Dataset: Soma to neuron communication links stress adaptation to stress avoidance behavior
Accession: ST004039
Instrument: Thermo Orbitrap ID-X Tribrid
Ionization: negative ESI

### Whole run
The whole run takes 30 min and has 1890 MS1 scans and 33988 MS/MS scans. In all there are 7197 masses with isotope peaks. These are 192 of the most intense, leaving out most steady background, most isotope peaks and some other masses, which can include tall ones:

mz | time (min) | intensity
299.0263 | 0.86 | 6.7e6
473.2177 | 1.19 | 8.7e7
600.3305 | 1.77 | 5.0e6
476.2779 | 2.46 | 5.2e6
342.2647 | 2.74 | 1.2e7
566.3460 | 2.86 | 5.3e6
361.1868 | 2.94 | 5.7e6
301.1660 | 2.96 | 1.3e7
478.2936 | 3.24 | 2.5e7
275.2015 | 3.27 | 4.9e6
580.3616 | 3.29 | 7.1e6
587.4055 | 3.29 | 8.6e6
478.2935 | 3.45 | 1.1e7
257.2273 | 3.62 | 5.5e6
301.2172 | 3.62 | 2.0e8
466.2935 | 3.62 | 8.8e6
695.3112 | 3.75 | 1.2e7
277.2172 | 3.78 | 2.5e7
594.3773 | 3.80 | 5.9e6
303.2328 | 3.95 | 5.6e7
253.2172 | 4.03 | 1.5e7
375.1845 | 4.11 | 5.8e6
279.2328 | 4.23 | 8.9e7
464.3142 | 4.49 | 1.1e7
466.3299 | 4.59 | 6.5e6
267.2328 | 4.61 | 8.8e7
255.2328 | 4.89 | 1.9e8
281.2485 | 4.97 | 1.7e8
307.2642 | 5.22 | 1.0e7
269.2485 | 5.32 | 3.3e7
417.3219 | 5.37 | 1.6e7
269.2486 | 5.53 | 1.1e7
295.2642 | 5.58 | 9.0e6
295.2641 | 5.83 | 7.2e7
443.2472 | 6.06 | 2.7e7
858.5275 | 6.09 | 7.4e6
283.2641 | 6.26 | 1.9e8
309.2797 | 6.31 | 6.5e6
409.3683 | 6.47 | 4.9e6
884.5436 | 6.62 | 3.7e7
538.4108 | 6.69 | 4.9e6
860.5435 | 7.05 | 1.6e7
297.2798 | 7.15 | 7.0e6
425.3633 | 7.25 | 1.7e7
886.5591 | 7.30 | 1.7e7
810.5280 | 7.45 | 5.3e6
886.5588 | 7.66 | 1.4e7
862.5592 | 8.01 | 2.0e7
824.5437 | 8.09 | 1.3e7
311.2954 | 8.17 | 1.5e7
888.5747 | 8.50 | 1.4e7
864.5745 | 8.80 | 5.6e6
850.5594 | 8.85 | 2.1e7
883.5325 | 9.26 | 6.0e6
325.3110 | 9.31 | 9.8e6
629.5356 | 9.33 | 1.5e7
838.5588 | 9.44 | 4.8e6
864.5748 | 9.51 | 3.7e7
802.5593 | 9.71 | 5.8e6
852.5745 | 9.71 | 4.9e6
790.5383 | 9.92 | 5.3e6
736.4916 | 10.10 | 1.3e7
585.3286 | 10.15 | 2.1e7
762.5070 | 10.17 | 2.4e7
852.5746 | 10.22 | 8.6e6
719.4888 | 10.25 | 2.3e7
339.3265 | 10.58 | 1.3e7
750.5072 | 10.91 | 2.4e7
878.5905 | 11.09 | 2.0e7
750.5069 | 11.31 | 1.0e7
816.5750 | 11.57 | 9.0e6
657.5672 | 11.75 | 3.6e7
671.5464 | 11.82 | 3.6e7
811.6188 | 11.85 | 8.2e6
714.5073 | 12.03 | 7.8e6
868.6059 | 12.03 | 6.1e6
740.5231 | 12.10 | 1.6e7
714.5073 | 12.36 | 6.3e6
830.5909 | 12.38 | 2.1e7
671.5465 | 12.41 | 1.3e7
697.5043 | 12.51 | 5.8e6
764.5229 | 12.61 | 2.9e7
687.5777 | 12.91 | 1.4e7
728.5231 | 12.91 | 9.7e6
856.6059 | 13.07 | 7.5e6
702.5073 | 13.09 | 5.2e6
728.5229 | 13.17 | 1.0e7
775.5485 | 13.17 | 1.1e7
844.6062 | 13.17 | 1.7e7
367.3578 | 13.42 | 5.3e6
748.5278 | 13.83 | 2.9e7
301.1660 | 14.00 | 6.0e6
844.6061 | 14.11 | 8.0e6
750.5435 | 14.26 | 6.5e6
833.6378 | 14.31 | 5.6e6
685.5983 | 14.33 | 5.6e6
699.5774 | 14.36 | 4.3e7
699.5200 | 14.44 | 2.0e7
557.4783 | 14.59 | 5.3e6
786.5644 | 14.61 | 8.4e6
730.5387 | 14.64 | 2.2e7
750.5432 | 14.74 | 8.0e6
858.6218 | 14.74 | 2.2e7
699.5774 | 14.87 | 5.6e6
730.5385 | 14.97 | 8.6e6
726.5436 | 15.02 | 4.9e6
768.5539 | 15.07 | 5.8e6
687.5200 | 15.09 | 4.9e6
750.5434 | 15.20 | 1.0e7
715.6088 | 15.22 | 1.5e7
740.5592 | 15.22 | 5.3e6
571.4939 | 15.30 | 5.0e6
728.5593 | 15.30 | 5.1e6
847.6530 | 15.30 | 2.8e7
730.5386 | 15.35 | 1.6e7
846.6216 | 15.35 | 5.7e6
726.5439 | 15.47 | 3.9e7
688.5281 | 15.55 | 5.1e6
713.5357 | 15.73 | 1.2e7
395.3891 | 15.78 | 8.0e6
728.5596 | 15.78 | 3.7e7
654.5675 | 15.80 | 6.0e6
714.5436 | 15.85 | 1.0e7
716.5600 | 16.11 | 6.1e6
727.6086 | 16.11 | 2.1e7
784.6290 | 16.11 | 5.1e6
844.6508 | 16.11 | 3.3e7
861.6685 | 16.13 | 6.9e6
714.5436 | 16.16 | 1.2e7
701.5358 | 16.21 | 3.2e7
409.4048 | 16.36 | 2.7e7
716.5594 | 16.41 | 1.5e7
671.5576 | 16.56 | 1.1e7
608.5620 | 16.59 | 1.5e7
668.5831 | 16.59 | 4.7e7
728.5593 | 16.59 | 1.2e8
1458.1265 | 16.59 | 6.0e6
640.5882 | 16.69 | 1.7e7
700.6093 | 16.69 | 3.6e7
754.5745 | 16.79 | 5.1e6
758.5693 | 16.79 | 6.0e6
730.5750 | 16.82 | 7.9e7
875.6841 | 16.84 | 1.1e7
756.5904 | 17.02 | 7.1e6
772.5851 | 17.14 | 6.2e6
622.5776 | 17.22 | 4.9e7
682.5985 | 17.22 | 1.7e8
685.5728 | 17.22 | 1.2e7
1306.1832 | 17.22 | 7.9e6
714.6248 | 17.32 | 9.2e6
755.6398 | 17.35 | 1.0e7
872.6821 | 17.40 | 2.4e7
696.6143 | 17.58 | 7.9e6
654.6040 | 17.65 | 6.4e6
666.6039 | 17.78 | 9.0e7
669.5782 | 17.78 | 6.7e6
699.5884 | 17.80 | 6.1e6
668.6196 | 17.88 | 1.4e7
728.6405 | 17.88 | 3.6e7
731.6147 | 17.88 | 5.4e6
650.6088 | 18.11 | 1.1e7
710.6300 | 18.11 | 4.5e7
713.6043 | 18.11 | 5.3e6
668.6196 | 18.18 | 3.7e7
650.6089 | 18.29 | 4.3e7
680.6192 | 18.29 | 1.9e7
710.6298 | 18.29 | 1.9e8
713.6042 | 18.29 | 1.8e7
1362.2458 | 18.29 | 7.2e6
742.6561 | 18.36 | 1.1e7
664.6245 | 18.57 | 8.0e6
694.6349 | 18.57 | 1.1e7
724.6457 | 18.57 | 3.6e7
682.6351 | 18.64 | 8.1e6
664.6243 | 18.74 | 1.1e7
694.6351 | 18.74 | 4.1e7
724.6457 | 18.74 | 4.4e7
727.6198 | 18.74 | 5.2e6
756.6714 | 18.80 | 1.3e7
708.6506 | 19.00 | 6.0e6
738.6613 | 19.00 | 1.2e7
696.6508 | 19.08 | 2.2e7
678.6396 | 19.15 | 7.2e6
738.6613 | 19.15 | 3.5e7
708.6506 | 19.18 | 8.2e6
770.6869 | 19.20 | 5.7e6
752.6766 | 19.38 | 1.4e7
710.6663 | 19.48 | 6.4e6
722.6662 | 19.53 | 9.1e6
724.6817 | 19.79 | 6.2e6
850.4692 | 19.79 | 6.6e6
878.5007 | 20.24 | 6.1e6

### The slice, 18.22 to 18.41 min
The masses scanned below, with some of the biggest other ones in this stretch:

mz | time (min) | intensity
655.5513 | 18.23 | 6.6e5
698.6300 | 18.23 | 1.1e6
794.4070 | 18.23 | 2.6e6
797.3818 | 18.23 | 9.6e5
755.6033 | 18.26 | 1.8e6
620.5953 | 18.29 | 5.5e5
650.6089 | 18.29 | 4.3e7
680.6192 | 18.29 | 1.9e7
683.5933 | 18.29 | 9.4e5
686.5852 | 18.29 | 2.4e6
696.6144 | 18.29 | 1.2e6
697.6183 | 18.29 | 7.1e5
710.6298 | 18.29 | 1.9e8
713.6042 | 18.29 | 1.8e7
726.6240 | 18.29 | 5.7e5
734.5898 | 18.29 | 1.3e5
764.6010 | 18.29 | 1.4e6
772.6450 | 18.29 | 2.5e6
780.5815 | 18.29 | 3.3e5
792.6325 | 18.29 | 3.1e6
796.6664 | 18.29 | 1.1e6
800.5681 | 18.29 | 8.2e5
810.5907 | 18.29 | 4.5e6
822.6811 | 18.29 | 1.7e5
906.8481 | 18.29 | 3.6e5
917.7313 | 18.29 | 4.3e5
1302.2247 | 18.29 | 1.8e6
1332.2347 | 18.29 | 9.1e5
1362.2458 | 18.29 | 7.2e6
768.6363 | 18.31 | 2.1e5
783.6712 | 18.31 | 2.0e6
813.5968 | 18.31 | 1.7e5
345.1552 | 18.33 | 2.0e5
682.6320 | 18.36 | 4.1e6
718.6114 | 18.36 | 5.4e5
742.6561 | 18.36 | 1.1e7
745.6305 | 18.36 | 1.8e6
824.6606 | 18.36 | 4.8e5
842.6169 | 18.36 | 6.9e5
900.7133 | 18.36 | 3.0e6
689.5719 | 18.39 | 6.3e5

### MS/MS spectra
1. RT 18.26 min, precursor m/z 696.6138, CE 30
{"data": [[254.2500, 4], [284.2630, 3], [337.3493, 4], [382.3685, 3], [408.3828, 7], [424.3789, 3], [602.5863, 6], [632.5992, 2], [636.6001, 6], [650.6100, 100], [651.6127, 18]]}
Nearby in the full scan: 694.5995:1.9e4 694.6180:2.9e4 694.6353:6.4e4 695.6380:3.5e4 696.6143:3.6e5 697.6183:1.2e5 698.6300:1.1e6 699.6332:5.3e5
The ion is C42H82NO6-. Confidence 1.00.
Peaks:
  650.6100 C41H80NO4- (loss of CH2O2)
  602.5863 C40H76NO2- (loss of C2H6O4)

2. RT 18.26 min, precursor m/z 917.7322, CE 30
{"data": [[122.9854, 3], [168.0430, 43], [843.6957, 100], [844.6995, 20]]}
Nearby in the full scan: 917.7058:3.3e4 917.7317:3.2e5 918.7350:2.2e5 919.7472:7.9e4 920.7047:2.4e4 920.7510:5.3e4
A weak lead: SM 44:1;O3, C49H99N2O7P, [M+CH3COO]-. Confidence 0.65.
Peaks:
  843.6957 C48H96N2O7P- (loss of C3H6O2)
  168.0430 C4H11NO4P-

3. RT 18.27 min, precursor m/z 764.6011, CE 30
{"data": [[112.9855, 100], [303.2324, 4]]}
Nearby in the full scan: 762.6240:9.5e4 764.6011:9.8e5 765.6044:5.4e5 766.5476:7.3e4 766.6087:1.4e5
Elutes with scan 1, and the two masses fit one molecule, C41H81NO4, as [M+HCOO]- there and [M+HCOO+HCOONa]- here. From this scan alone: A weak lead: Cer 41:1;O3, C41H81NO4, [M+CF3COO]-. Another ion of the same compound would help confirm this. Confidence 0.67.
Peaks:
  112.9855 C2F3O2-

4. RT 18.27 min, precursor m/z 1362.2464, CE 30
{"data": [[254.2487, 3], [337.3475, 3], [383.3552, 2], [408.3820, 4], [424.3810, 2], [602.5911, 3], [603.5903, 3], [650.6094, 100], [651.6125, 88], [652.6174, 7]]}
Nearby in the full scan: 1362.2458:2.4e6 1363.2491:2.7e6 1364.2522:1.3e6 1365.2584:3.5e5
Tentative composition C84H165N2O10-. Another ion of the same compound would help confirm this. Some main peaks are unassigned, so the spectrum may be mixed.

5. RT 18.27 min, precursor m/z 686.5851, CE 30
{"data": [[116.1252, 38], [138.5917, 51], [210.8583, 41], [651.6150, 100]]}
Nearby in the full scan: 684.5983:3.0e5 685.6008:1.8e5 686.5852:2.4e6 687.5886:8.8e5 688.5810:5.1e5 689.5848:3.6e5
Appears at about the same time as scan 3, and the two masses fit one molecule, C41H81NO4, as [M+CF3COO]- there and [M+Cl]- here. The ion is then C41H81ClNO4-.

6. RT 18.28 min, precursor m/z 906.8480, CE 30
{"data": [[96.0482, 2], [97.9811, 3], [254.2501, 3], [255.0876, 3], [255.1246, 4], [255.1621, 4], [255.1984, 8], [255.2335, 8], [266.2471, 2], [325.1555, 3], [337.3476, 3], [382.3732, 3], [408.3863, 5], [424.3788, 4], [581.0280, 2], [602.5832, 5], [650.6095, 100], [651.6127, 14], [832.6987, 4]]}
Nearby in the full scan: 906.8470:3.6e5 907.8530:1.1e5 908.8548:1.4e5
Tentative composition C57H112NO6-. Confidence 0.63.
Peaks:
  650.6095 C41H80NO4-
  255.2335 C16H31O2-

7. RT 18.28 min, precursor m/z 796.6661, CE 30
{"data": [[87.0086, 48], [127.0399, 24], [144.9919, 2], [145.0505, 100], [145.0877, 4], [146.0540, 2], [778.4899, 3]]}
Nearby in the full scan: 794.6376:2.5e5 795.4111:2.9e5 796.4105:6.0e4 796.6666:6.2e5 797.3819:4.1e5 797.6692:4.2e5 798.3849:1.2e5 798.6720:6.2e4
No annotation.

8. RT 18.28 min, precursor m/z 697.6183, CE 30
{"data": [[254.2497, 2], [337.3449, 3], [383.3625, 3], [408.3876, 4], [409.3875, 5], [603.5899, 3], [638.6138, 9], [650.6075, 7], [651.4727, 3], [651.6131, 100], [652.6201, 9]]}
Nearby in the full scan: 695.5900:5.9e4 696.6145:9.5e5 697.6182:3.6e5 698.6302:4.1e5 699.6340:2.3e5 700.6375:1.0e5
The ion is C42H82NO6-. The selected precursor is its M+1 isotope peak.

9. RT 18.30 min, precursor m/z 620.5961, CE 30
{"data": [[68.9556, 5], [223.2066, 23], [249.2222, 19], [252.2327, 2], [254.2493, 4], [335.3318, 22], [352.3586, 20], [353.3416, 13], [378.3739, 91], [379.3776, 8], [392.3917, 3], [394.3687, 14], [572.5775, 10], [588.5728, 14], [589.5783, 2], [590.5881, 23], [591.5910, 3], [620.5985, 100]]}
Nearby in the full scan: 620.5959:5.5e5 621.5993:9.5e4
The ion is C40H78NO3-. Confidence 0.98. Likely class: Sphingolipids.
Peaks:
  620.5985 C40H78NO3- (precursor)
  590.5881 C39H76NO2- (loss of CH2O)
  588.5728 C39H74NO2- (loss of CH4O)
  572.5775 C39H74NO- (loss of CH4O2)
  394.3687 C25H48NO2-
  378.3739 C25H48NO-
  353.3416 C23H45O2-
  352.3586 C23H46NO-
  335.3318 C23H43O-
  254.2493 C16H32NO-
  249.2222 C17H29O-
  223.2066 C15H27O-

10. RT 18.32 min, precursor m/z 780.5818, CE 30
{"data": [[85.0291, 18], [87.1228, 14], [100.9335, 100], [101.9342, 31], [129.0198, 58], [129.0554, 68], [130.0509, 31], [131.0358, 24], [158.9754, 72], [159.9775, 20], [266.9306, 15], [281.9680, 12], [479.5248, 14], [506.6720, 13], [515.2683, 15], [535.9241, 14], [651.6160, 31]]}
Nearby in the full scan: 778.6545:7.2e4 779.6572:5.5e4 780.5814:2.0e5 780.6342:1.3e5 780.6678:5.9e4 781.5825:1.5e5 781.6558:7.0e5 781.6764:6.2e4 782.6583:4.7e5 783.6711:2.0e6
Not annotated.

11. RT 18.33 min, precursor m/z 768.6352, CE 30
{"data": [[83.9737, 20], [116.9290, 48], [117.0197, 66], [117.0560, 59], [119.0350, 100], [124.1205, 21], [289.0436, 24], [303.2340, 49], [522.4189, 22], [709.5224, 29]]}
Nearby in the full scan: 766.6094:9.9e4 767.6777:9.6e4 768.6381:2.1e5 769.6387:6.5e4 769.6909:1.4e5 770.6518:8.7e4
Tentative composition C45H86NO8-. Confidence 0.86.
Peaks:
  119.0350 C4H7O4-
  117.0560 C5H9O3-
  117.0197 C4H5O4-

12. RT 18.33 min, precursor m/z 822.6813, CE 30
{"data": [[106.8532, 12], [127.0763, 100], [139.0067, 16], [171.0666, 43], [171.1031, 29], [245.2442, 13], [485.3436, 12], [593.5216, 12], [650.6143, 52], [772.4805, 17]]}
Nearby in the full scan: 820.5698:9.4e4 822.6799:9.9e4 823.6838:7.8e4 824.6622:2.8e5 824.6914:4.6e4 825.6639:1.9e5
No annotation.

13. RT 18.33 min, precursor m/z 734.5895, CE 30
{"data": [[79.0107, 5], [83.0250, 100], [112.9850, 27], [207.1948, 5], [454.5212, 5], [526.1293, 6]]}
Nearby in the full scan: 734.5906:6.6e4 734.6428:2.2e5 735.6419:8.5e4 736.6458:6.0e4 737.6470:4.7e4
Elutes with scan 9, and the two masses fit one molecule, C40H79NO3, as [M-H]- there and [M+CF3COO]- here. The ion is then C42H79F3NO5-.

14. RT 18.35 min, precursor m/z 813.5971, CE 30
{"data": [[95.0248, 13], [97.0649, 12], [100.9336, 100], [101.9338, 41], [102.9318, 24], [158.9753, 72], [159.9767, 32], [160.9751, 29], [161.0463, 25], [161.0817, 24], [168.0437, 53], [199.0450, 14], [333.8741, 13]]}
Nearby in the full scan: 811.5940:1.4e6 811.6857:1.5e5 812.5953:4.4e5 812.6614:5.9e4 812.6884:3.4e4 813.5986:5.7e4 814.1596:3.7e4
Not annotated.

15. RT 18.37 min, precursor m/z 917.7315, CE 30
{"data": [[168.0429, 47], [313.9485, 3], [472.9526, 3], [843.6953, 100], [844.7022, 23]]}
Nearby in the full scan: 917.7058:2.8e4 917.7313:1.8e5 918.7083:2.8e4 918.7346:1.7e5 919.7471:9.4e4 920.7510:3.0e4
A weak lead: SM 44:1;O3, C49H99N2O7P, [M+CH3COO]-. Confidence 0.65.
Peaks:
  843.6953 C48H96N2O7P- (loss of C3H6O2)
  168.0429 C4H11NO4P-

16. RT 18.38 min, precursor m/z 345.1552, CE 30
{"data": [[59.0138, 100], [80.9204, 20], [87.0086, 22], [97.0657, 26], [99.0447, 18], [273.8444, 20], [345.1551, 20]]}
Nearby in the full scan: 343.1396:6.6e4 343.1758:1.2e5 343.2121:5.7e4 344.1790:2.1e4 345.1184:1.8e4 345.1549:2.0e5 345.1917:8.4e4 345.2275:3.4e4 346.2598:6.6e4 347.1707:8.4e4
Tentative composition C16H25O8-. Confidence 0.81.
Peaks:
  345.1551 C16H25O8- (precursor)
  99.0447 C5H7O2-
  97.0657 C6H9O-
  87.0086 C3H3O3-
  59.0138 C2H3O2-

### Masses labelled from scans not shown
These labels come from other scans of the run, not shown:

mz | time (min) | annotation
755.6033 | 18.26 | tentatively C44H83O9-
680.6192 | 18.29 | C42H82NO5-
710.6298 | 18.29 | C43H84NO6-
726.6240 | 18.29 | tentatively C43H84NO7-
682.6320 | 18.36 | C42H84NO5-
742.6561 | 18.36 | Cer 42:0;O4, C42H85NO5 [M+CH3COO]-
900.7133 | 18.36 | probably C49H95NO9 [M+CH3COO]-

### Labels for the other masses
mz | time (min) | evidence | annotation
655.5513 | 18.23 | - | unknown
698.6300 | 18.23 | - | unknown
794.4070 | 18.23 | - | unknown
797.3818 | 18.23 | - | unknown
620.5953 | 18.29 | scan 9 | C40H78NO3-, which with 683.5933 and 734.5898 fits [M-H]- of C40H79NO3
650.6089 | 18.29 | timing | probably [M-H]- of the molecule that gives 764.6010 (tentatively Cer 41:1;O3)
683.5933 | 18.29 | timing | probably [M+NO3]- of the molecule that gives 620.5953 (C40H79NO3)
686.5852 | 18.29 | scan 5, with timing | probably [M+Cl]- of the molecule that gives 764.6010 (tentatively Cer 41:1;O3)
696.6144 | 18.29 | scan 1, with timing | probably [M+HCOO]- of the molecule that gives 764.6010 (tentatively Cer 41:1;O3)
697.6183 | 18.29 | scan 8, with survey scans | probably an isotope peak of 696.6144
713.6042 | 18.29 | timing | probably [M+NO3]- of the molecule that gives 764.6010 (tentatively Cer 41:1;O3)
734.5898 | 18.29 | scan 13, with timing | probably [M+CF3COO]- of the molecule that gives 620.5953 (C40H79NO3)
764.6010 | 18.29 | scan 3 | tentatively Cer 41:1;O3, C41H81NO4 [M+CF3COO]-
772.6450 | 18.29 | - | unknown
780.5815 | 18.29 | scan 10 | unknown
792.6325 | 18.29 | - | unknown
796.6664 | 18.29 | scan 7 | unknown
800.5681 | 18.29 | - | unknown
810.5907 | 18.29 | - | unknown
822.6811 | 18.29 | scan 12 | unknown
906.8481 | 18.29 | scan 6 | tentatively C57H112NO6-
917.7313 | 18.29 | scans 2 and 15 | tentatively SM 44:1;O3, C49H99N2O7P [M+CH3COO]-
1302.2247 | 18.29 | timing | probably [2M-H]- of the molecule that gives 764.6010 (tentatively Cer 41:1;O3)
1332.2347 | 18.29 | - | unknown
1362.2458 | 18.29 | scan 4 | tentatively C84H165N2O10- (the spectrum may be mixed)
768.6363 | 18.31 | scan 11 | tentatively C45H86NO8-
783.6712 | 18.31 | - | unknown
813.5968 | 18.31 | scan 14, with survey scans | probably an isotope peak of 810.5907
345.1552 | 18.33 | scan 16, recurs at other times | tentatively C16H25O8- (perhaps background, or a peak's tail)
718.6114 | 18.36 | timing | probably [M+Cl]- of the molecule that gives 742.6561 (Cer 42:0;O4)
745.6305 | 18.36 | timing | probably [M+NO3]- of the molecule that gives 742.6561 (Cer 42:0;O4)
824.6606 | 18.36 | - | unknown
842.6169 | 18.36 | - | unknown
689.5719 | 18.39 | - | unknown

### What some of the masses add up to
- At 18.29 min, 6 masses probably come from one molecule, tentatively Cer 41:1;O3 (C41H81NO4): 764.6010 [M+CF3COO]-, 650.6089 [M-H]-, 696.6144 [M+HCOO]-, 686.5852 [M+Cl]-, 713.6042 [M+NO3]- and 1302.2247 [2M-H]-.
- At 18.29 min, 3 masses probably come from one molecule, C40H79NO3: 620.5953 [M-H]-, 683.5933 [M+NO3]- and 734.5898 [M+CF3COO]-.
- At 18.36 min, 3 masses probably come from one molecule, Cer 42:0;O4 (C42H85NO5): 742.6561 [M+CH3COO]-, 718.6114 [M+Cl]- and 745.6305 [M+NO3]-.